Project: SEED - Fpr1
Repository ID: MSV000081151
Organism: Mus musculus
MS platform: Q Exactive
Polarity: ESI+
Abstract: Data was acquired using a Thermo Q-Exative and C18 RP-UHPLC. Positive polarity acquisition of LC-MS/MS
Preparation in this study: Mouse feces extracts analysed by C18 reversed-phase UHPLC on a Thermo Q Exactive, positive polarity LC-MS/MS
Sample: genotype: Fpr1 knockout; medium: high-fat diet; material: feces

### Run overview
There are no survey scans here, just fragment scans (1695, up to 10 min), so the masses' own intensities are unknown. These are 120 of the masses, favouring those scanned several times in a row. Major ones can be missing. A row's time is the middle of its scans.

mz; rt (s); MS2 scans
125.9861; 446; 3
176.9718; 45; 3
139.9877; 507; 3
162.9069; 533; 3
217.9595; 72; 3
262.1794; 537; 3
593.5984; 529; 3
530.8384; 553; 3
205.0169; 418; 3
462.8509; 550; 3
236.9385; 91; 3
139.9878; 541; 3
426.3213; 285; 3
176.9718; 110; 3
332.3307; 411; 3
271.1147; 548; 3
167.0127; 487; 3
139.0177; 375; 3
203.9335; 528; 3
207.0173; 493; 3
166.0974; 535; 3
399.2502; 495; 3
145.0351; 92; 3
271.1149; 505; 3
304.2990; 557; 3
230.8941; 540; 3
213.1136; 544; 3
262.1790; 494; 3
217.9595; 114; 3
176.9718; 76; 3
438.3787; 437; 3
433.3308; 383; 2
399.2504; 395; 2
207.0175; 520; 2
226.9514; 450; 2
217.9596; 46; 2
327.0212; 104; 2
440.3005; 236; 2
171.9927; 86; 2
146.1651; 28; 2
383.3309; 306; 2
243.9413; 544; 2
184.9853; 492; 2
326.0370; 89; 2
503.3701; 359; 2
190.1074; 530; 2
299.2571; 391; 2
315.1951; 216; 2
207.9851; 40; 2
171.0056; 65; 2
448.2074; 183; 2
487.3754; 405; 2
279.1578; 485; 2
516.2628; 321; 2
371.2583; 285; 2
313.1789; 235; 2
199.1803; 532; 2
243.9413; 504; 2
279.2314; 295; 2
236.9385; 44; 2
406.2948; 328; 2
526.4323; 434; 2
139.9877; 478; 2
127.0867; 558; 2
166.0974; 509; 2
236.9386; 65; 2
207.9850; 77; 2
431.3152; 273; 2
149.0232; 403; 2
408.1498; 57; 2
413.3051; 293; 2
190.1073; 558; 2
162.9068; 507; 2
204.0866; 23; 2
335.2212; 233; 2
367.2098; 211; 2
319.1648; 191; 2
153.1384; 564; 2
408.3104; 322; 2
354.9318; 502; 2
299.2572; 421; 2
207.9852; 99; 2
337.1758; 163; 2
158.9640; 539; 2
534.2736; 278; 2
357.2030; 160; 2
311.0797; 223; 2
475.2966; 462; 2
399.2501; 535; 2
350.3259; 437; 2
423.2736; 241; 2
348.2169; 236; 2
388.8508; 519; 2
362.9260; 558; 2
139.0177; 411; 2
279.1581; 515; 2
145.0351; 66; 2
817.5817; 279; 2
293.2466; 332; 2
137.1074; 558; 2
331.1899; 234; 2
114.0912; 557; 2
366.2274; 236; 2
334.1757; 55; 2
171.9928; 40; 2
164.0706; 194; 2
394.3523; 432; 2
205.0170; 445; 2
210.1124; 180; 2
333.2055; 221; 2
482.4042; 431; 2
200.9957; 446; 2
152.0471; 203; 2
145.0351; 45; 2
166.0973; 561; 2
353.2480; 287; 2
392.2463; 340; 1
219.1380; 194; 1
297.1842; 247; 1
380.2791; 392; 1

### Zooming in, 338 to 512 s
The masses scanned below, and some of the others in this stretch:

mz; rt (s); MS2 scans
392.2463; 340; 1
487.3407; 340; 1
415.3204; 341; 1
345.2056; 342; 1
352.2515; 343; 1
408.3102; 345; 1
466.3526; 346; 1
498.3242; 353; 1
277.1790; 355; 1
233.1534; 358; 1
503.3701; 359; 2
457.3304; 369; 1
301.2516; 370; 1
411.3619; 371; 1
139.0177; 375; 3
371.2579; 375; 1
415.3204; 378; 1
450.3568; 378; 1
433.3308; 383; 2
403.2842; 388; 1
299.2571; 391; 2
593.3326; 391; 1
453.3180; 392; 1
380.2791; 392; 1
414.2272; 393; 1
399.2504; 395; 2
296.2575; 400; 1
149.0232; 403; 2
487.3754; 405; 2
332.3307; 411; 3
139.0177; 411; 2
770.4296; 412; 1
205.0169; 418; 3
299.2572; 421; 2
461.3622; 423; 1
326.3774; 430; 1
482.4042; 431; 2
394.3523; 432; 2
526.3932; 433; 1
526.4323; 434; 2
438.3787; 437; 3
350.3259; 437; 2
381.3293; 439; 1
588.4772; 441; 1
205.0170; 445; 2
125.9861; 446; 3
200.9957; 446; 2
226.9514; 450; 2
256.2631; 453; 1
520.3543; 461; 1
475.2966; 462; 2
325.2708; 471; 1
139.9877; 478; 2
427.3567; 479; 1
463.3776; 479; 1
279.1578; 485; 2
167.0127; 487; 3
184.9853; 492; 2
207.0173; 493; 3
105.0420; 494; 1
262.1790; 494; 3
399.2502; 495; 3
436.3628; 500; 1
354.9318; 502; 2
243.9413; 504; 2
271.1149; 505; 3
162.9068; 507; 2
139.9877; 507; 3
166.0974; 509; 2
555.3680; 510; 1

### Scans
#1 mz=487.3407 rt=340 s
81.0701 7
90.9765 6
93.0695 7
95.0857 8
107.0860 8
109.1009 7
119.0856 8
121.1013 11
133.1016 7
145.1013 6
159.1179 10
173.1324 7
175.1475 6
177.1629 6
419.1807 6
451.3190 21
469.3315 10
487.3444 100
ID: Ion formula C30H47O5+; adduct and structure open. Estimated probability 0.98. Class: Prenol lipids.
Structure candidates for C30H46O5 [M+H]+, most likely first: 24-Hydroxyglycyrrhetic acid, CC1(C(=O)O)CCC2(C)CCC3(C)C(=CC(=O)C4C5(C)CCC(O)C(C)(CO)C5CCC43C)C2C1: 6%; CC1(C(=O)O)CCC2(C)CCC3(C)C(=CC(=O)C4C5(C)CC(O)C(O)C(C)(C)C5CCC43C)C2C1: 4%; something else: 90%
Assigned peaks: 81.0701 C6H9+; 93.0695 C7H9+; 95.0857 C7H11+; 107.0860 C8H11+; 109.1009 C8H13+; 119.0856 C9H11+; 121.1013 C9H13+; 133.1016 C10H13+; 145.1013 C11H13+; 173.1324 C13H17+; 175.1475 C13H19+; 177.1629 C13H21+; 451.3190 C30H43O3+ loss of 2 H2O; 469.3315 C30H45O4+ loss of H2O; 487.3444 C30H47O5+ precursor

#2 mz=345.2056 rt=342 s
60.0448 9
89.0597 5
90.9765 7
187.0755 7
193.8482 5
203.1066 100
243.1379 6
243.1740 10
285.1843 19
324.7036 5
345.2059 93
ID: Likely formula C21H28O4 ([M+H]+, ion C21H29O4+). Estimated probability 0.96. Class: Prenol lipids.
Structure candidates for C21H28O4 [M+H]+, most likely first: COC(=O)C1(C)CCCC2(C)c3cc(O)c(C(C)C)cc3C(=O)CC12: 13%; COC(=O)C1(C)CCCC2(C)c3cc(OC)c(C(C)=O)cc3CCC12: 10%; COC(=O)C1(C)CCCC2(C)c3ccc(C(C)C)cc3OC(=O)CC12: 5%; something else: 72%
Assigned peaks: 187.0755 C12H11O2+; 203.1066 C13H15O2+; 243.1379 C16H19O2+; 243.1740 C17H23O+; 285.1843 C19H25O2+ loss of C2H4O2; 345.2059 C21H29O4+ precursor

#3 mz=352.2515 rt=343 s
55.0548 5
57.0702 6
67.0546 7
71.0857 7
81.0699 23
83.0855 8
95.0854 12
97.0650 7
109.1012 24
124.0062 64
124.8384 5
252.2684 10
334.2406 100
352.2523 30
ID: Likely formula C17H37NO4S ([M+H]+, ion C17H38NO4S+). Estimated probability 0.97. Class: Organic sulfonic acids and derivatives.
Assigned peaks: 55.0548 C4H7+; 57.0702 C4H9+; 67.0546 C5H7+; 71.0857 C5H11+; 81.0699 C6H9+; 83.0855 C6H11+; 95.0854 C7H11+; 97.0650 C6H9O+; 109.1012 C8H13+; 124.0062 C2H6NO3S+; 252.2684 C17H34N+; 334.2406 C17H36NO3S+ loss of H2O; 352.2523 C17H38NO4S+ precursor

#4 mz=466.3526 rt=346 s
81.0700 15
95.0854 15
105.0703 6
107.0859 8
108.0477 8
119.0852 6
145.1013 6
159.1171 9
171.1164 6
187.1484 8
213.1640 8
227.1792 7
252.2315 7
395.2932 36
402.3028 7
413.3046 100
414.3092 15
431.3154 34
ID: Likely formula C27H44O5 ([M+NH4]+, ion C27H48NO5+). Estimated probability 0.95. Class: Steroids and steroid derivatives.
Structure candidates for C27H44O5 [M+NH4]+, most likely first: CC(=CCCC(C)C1CCC2C3C(O)CC4CC(O)CCC4(C)C3CC(O)C12C)C(=O)O: 9%; CC(CCC(O)C(C)C(=O)O)C1CCC2C3C(O)C=C4CC(O)CCC4(C)C3CCC12C: 7%; something else: 84%
Assigned peaks: 81.0700 C6H9+; 95.0854 C7H11+; 105.0703 C8H9+; 107.0859 C8H11+; 119.0852 C9H11+; 145.1013 C11H13+; 159.1171 C12H15+; 171.1164 C13H15+; 187.1484 C14H19+; 213.1640 C16H21+; 227.1792 C17H23+; 252.2315 C16H30NO+; 395.2932 C27H39O2+; 413.3046 C27H41O3+ loss of 2 H2O + NH3; 431.3154 C27H43O4+ loss of H2O + NH3

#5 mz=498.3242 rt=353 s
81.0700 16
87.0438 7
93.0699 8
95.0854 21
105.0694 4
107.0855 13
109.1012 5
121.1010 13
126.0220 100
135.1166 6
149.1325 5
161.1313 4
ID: Likely formula C27H47NO5S ([M+H]+, ion C27H48NO5S+). Estimated probability 0.92.
Assigned peaks: 81.0700 C6H9+; 87.0438 C4H7O2+; 93.0699 C7H9+; 95.0854 C7H11+; 105.0694 C8H9+; 107.0855 C8H11+; 109.1012 C8H13+; 121.1010 C9H13+; 126.0220 C2H8NO3S+; 135.1166 C10H15+; 149.1325 C11H17+

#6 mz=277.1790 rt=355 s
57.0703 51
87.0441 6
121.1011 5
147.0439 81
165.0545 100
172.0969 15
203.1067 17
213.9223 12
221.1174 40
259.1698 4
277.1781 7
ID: Ion formula C17H25O3+; adduct and structure open. Estimated probability 1.00. Class: Cinnamic acids and derivatives.
Assigned peaks: 57.0703 C4H9+; 87.0441 C4H7O2+; 121.1011 C9H13+; 147.0439 C9H7O2+; 165.0545 C9H9O3+; 203.1067 C13H15O2+ loss of C4H10O; 221.1174 C13H17O3+ loss of C4H8; 259.1698 C17H23O2+ loss of H2O; 277.1781 C17H25O3+ precursor

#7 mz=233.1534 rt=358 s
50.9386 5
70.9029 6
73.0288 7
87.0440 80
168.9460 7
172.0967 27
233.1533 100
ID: Tentative composition C15H21O2+. Estimated probability 0.66.
Assigned peaks: 73.0288 C3H5O2+; 87.0440 C4H7O2+; 233.1533 C15H21O2+ precursor

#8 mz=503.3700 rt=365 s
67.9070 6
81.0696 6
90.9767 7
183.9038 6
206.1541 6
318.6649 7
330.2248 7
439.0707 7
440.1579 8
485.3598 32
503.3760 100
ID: Mass differences fit H2O to 485.3598. Low-mass fragments fit 81.0696 C6H9+. Ranked ion formulas (unconfirmed): C26H51N2O7+ 0.20. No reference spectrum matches.

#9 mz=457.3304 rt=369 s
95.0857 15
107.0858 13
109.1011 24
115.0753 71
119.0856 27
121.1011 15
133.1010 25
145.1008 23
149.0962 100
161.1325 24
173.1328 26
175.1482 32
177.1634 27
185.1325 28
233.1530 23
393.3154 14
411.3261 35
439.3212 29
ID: Likely formula C29H44O4 ([M+H]+, ion C29H45O4+). Estimated probability 0.85.
Structure candidates for C29H44O4 [M+H]+, most likely first: 30-Norhederagenin, C=C1CCC2(C(=O)O)CCC3(C)C(=CCC4C5(C)CCC(O)C(C)(CO)C5CCC43C)C2C1: 11%; CC(C)=CCCC1=C2C(CC3(C)C2CC(O)C2C4(C)CCC(O)C(C)C4CCC23C)OC1=O: 4%; something else: 85%
Assigned peaks: 95.0857 C7H11+; 107.0858 C8H11+; 109.1011 C8H13+; 115.0753 C6H11O2+; 119.0856 C9H11+; 121.1011 C9H13+; 133.1010 C10H13+; 145.1008 C11H13+; 149.0962 C10H13O+; 161.1325 C12H17+; 173.1328 C13H17+; 175.1482 C13H19+; 177.1634 C13H21+; 185.1325 C14H17+; 233.1530 C15H21O2+; 393.3154 C28H41O+ loss of CH2O2 + H2O; 411.3261 C28H43O2+ loss of CH2O2; 439.3212 C29H43O3+ loss of H2O

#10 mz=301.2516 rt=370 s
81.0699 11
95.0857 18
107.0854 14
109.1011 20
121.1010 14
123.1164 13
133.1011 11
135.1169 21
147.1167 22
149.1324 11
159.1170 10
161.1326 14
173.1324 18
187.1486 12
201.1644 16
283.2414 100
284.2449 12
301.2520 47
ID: Ion formula C21H33O+; adduct and structure open. Estimated probability 1.00.
Assigned peaks: 81.0699 C6H9+; 95.0857 C7H11+; 107.0854 C8H11+; 109.1011 C8H13+; 121.1010 C9H13+; 123.1164 C9H15+; 133.1011 C10H13+; 135.1169 C10H15+; 147.1167 C11H15+; 149.1324 C11H17+; 159.1170 C12H15+; 161.1326 C12H17+; 173.1324 C13H17+; 187.1486 C14H19+; 201.1644 C15H21+; 283.2414 C21H31+ loss of H2O; 301.2520 C21H33O+ precursor

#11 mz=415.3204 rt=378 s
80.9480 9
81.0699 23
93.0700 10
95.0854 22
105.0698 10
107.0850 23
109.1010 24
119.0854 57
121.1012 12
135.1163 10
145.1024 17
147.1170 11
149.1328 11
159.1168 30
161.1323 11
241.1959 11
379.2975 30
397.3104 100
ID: Level 3: related to the [M+H-2H2O]+ ion of Muricholic acid, CC(CCC(=O)O)C1CCC2C3C(O)C(O)C4CC(O)CCC4(C)C3CCC12C, with +C3H6 (+42.0470 Da). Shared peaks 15, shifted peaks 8. That gives C27H43O3+. Treat the relationship as a lead only.
Assigned peaks: 81.0699 C6H9+; 93.0700 C7H9+; 95.0854 C7H11+; 105.0698 C8H9+; 107.0850 C8H11+; 109.1010 C8H13+; 119.0854 C9H11+; 121.1012 C9H13+; 135.1163 C10H15+; 147.1170 C11H15+; 149.1328 C11H17+; 159.1168 C12H15+; 161.1323 C12H17+; 241.1959 C18H25+; 397.3104 C27H41O2+ loss of H2O

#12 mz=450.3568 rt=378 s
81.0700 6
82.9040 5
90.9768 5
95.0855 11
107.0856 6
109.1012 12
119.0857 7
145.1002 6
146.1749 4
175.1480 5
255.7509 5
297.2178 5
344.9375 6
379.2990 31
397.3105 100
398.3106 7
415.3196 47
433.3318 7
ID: Likely formula C27H44O4 ([M+NH4]+, ion C27H48NO4+). Estimated probability 0.95. Class: Steroids and steroid derivatives.
Structure candidates for C27H44O4 [M+NH4]+, most likely first: 3beta,7alpha-Dihydroxy-5-cholestenoate, CC(CCCC(C)C1CCC2C3C(O)C=C4CC(O)CCC4(C)C3CCC12C)C(=O)O: 24%; CC12CCC3C(C(CCCCCCCC(=O)O)CC4CC(=O)CCC43C)C1CCC2O: 5%; something else: 71%
Assigned peaks: 81.0700 C6H9+; 95.0855 C7H11+; 107.0856 C8H11+; 109.1012 C8H13+; 119.0857 C9H11+; 145.1002 C11H13+; 175.1480 C13H19+; 379.2990 C27H39O+; 397.3105 C27H41O2+ loss of 2 H2O + NH3; 415.3196 C27H43O3+ loss of H2O + NH3; 433.3318 C27H45O4+ loss of NH3

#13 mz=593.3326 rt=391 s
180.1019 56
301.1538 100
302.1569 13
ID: Ion formula C33H45N4O6+; adduct and structure open. Estimated probability 1.00.
Assigned peaks: 180.1019 C10H14NO2+; 301.1538 C17H21N2O3+

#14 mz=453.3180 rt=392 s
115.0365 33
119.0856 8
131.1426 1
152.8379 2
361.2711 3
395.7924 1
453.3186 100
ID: Likely formula C24H46O6 ([M+Na]+, ion C24H46NaO6+). Estimated probability 0.92.
Assigned peaks: 115.0365 C3H8NaO3+; 119.0856 C9H11+; 131.1426 C8H19O+; 361.2711 C21H38NaO3+ loss of C3H8O3; 453.3186 C24H46NaO6+ precursor

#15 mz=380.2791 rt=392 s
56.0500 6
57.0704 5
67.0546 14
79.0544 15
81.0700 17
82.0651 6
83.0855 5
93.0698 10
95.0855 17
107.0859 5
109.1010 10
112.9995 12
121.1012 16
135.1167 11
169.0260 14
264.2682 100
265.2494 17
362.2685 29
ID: A weak lead: Cer 22:3;O4, C22H39NO5, [M+H-H2O]+. Estimated probability 0.56.
Assigned peaks: 56.0500 C3H6N+; 57.0704 C4H9+; 67.0546 C5H7+; 79.0544 C6H7+; 81.0700 C6H9+; 82.0651 C5H8N+; 83.0855 C6H11+; 93.0698 C7H9+; 95.0855 C7H11+; 107.0859 C8H11+; 109.1010 C8H13+; 121.1012 C9H13+; 135.1167 C10H15+; 264.2682 C18H34N+; 362.2685 C22H36NO3+ loss of H2O

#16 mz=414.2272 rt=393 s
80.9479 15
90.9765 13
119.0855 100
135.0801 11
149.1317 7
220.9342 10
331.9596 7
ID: Likely formula C24H28O5 ([M+NH4]+, ion C24H32NO5+). Estimated probability 0.83.
Assigned peaks: 119.0855 C9H11+; 135.0801 C9H11O+; 149.1317 C11H17+

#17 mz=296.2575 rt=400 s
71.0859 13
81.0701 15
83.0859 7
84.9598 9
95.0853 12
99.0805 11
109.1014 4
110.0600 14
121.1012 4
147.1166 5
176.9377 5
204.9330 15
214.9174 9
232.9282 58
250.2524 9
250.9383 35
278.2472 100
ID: Ion formula C18H34NO2+; adduct and structure open. Estimated probability 0.99.
Assigned peaks: 71.0859 C5H11+; 81.0701 C6H9+; 83.0859 C6H11+; 95.0853 C7H11+; 99.0805 C6H11O+; 109.1014 C8H13+; 110.0600 C6H8NO+; 121.1012 C9H13+; 147.1166 C11H15+; 250.2524 C17H32N+ loss of CH2O2; 278.2472 C18H32NO+ loss of H2O

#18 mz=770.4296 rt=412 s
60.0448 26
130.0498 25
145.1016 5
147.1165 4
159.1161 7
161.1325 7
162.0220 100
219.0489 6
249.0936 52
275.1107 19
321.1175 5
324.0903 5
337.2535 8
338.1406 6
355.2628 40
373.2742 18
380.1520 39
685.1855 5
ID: Low-mass fragments fit 161.1325 C12H17+, 159.1161 C12H15+, 145.1016 C11H13+, 130.0498 C5H8NO3+, 60.0448 C2H6NO+. Formula: undetermined. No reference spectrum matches.

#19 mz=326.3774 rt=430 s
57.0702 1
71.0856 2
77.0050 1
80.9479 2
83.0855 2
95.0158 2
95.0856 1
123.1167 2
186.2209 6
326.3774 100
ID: Ion formula C22H48N+; adduct and structure open. Estimated probability 0.98.
Assigned peaks: 57.0702 C4H9+; 71.0856 C5H11+; 83.0855 C6H11+; 186.2209 C12H28N+; 326.3774 C22H48N+ precursor

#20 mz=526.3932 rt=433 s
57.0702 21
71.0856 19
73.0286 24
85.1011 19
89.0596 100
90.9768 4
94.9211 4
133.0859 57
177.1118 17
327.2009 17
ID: Likely formula C26H52O9 ([M+NH4]+, ion C26H56NO9+). Estimated probability 0.96.
Structure candidates for C26H52O9 [M+NH4]+, most likely first: CCCCCCCCCCCOCCOCCOCCOCCOCCOCCOCCOC=O (in silico): 9%; CCCCCCCCCCCC(=O)OCCOCCOCCOCCOCCOCCOCCO: 6%; something else: 85%
Assigned peaks: 57.0702 C4H9+; 71.0856 C5H11+; 73.0286 C3H5O2+; 85.1011 C6H13+; 89.0596 C4H9O2+; 133.0859 C6H13O3+; 177.1118 C8H17O4+; 327.2009 C14H31O8+

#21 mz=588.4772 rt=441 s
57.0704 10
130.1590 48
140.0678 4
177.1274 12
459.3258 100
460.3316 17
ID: The ion is best explained as C40H62NO2+.
Assigned peaks: 57.0704 C4H9+; 130.1590 C8H20N+; 177.1274 C12H17O+; 459.3258 C32H43O2+

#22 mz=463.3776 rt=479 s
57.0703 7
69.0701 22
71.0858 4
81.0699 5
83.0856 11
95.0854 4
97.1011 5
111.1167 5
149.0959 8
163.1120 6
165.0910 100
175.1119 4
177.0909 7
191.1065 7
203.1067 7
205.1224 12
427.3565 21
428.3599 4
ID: Ion formula C29H51O4+; adduct and structure open. Estimated probability 1.00. Class: Prenol lipids.
Assigned peaks: 57.0703 C4H9+; 69.0701 C5H9+; 71.0858 C5H11+; 81.0699 C6H9+; 83.0856 C6H11+; 95.0854 C7H11+; 97.1011 C7H13+; 111.1167 C8H15+; 149.0959 C10H13O+; 163.1120 C11H15O+; 165.0910 C10H13O2+; 175.1119 C12H15O+; 177.0909 C11H13O2+; 191.1065 C12H15O2+; 203.1067 C13H15O2+; 205.1224 C13H17O2+; 427.3565 C29H47O2+ loss of 2 H2O

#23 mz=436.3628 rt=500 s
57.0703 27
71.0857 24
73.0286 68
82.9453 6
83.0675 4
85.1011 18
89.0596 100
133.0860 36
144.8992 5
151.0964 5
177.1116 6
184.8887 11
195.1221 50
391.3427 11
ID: Likely formula C23H46O6 ([M+NH4]+, ion C23H50NO6+). Estimated probability 0.90. Class: Carboxylic acids and derivatives.
Structure candidates for C23H46O6 [M+NH4]+, most likely first: CCCCCCCCCCCCCCOCCOCCOCCOCCOC=O (in silico): 21%; something else: 79%
Assigned peaks: 57.0703 C4H9+; 71.0857 C5H11+; 73.0286 C3H5O2+; 85.1011 C6H13+; 151.0964 C6H15O4+; 195.1221 C8H19O5+; 391.3427 C22H47O5+ loss of CH3NO

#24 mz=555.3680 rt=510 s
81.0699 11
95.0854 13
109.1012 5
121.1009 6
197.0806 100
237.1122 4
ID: Tentative composition C34H51O6+. Estimated probability 0.66.
Assigned peaks: 81.0699 C6H9+; 95.0854 C7H11+; 109.1012 C8H13+; 121.1009 C9H13+; 197.0806 C10H13O4+; 237.1122 C13H17O4+

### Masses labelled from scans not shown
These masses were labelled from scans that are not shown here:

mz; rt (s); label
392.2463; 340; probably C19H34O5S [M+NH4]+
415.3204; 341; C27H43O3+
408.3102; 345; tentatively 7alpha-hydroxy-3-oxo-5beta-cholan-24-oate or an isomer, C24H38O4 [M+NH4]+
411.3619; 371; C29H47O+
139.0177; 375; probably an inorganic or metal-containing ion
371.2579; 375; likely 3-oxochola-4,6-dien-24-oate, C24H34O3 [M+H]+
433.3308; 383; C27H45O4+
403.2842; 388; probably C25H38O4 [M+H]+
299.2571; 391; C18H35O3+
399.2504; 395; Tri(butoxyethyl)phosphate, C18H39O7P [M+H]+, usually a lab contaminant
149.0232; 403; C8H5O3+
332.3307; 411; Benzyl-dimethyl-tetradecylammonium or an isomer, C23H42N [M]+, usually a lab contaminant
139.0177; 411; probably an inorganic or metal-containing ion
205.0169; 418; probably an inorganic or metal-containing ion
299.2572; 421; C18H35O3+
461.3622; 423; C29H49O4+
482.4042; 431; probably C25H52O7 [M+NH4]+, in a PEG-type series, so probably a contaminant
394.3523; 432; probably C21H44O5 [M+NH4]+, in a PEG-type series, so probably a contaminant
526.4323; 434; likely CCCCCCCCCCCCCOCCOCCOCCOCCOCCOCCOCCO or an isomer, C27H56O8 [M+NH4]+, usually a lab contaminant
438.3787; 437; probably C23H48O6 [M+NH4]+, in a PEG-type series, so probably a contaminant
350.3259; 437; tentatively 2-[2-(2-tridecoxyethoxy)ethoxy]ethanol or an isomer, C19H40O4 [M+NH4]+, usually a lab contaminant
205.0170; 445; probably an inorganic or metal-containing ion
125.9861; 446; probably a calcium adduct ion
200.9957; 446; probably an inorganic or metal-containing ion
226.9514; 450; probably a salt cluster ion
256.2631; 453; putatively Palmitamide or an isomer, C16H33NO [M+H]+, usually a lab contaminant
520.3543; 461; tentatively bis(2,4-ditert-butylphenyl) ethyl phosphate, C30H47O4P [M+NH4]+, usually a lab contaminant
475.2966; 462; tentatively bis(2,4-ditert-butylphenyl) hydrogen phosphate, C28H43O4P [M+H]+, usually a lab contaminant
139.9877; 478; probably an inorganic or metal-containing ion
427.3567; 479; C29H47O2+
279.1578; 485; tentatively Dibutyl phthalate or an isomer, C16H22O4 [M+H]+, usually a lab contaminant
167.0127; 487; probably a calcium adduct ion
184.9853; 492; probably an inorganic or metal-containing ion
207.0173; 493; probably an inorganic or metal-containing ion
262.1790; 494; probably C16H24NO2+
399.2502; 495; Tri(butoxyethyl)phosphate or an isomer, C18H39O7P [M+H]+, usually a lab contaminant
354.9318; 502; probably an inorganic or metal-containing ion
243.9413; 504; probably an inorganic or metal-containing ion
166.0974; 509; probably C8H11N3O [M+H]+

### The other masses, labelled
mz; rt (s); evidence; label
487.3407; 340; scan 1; C30H47O5+
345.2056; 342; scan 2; probably C21H28O4 [M+H]+
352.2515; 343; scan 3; probably C17H37NO4S [M+H]+
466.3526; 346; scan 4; probably C27H44O5 [M+NH4]+
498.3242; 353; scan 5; probably C27H47NO5S [M+H]+
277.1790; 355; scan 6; C17H25O3+
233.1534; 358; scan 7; tentatively C15H21O2+
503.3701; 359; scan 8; no label
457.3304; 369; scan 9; probably C29H44O4 [M+H]+
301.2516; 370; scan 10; C21H33O+
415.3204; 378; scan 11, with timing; probably [M+H-H2O]+ of the molecule that gives 450.3568 (C27H44O4)
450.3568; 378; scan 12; probably C27H44O4 [M+NH4]+
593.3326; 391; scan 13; C33H45N4O6+
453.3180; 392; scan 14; probably C24H46O6 [M+Na]+
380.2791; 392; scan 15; tentatively Cer 22:3;O4, C22H39NO5 [M+H-H2O]+
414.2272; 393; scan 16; probably C24H28O5 [M+NH4]+
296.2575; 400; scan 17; C18H34NO2+
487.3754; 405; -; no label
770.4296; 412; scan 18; no label
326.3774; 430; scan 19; C22H48N+
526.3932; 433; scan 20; probably C26H52O9 [M+NH4]+
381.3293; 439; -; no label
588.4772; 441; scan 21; C40H62NO2+
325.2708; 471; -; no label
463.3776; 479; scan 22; C29H51O4+
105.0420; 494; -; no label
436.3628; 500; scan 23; probably C23H46O6 [M+NH4]+
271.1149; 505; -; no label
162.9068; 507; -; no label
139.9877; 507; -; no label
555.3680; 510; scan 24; tentatively C34H51O6+

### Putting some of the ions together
- At 378 s, 2 masses probably come from one molecule, C27H44O4: 450.3568 [M+NH4]+ and 415.3204 [M+H-H2O]+.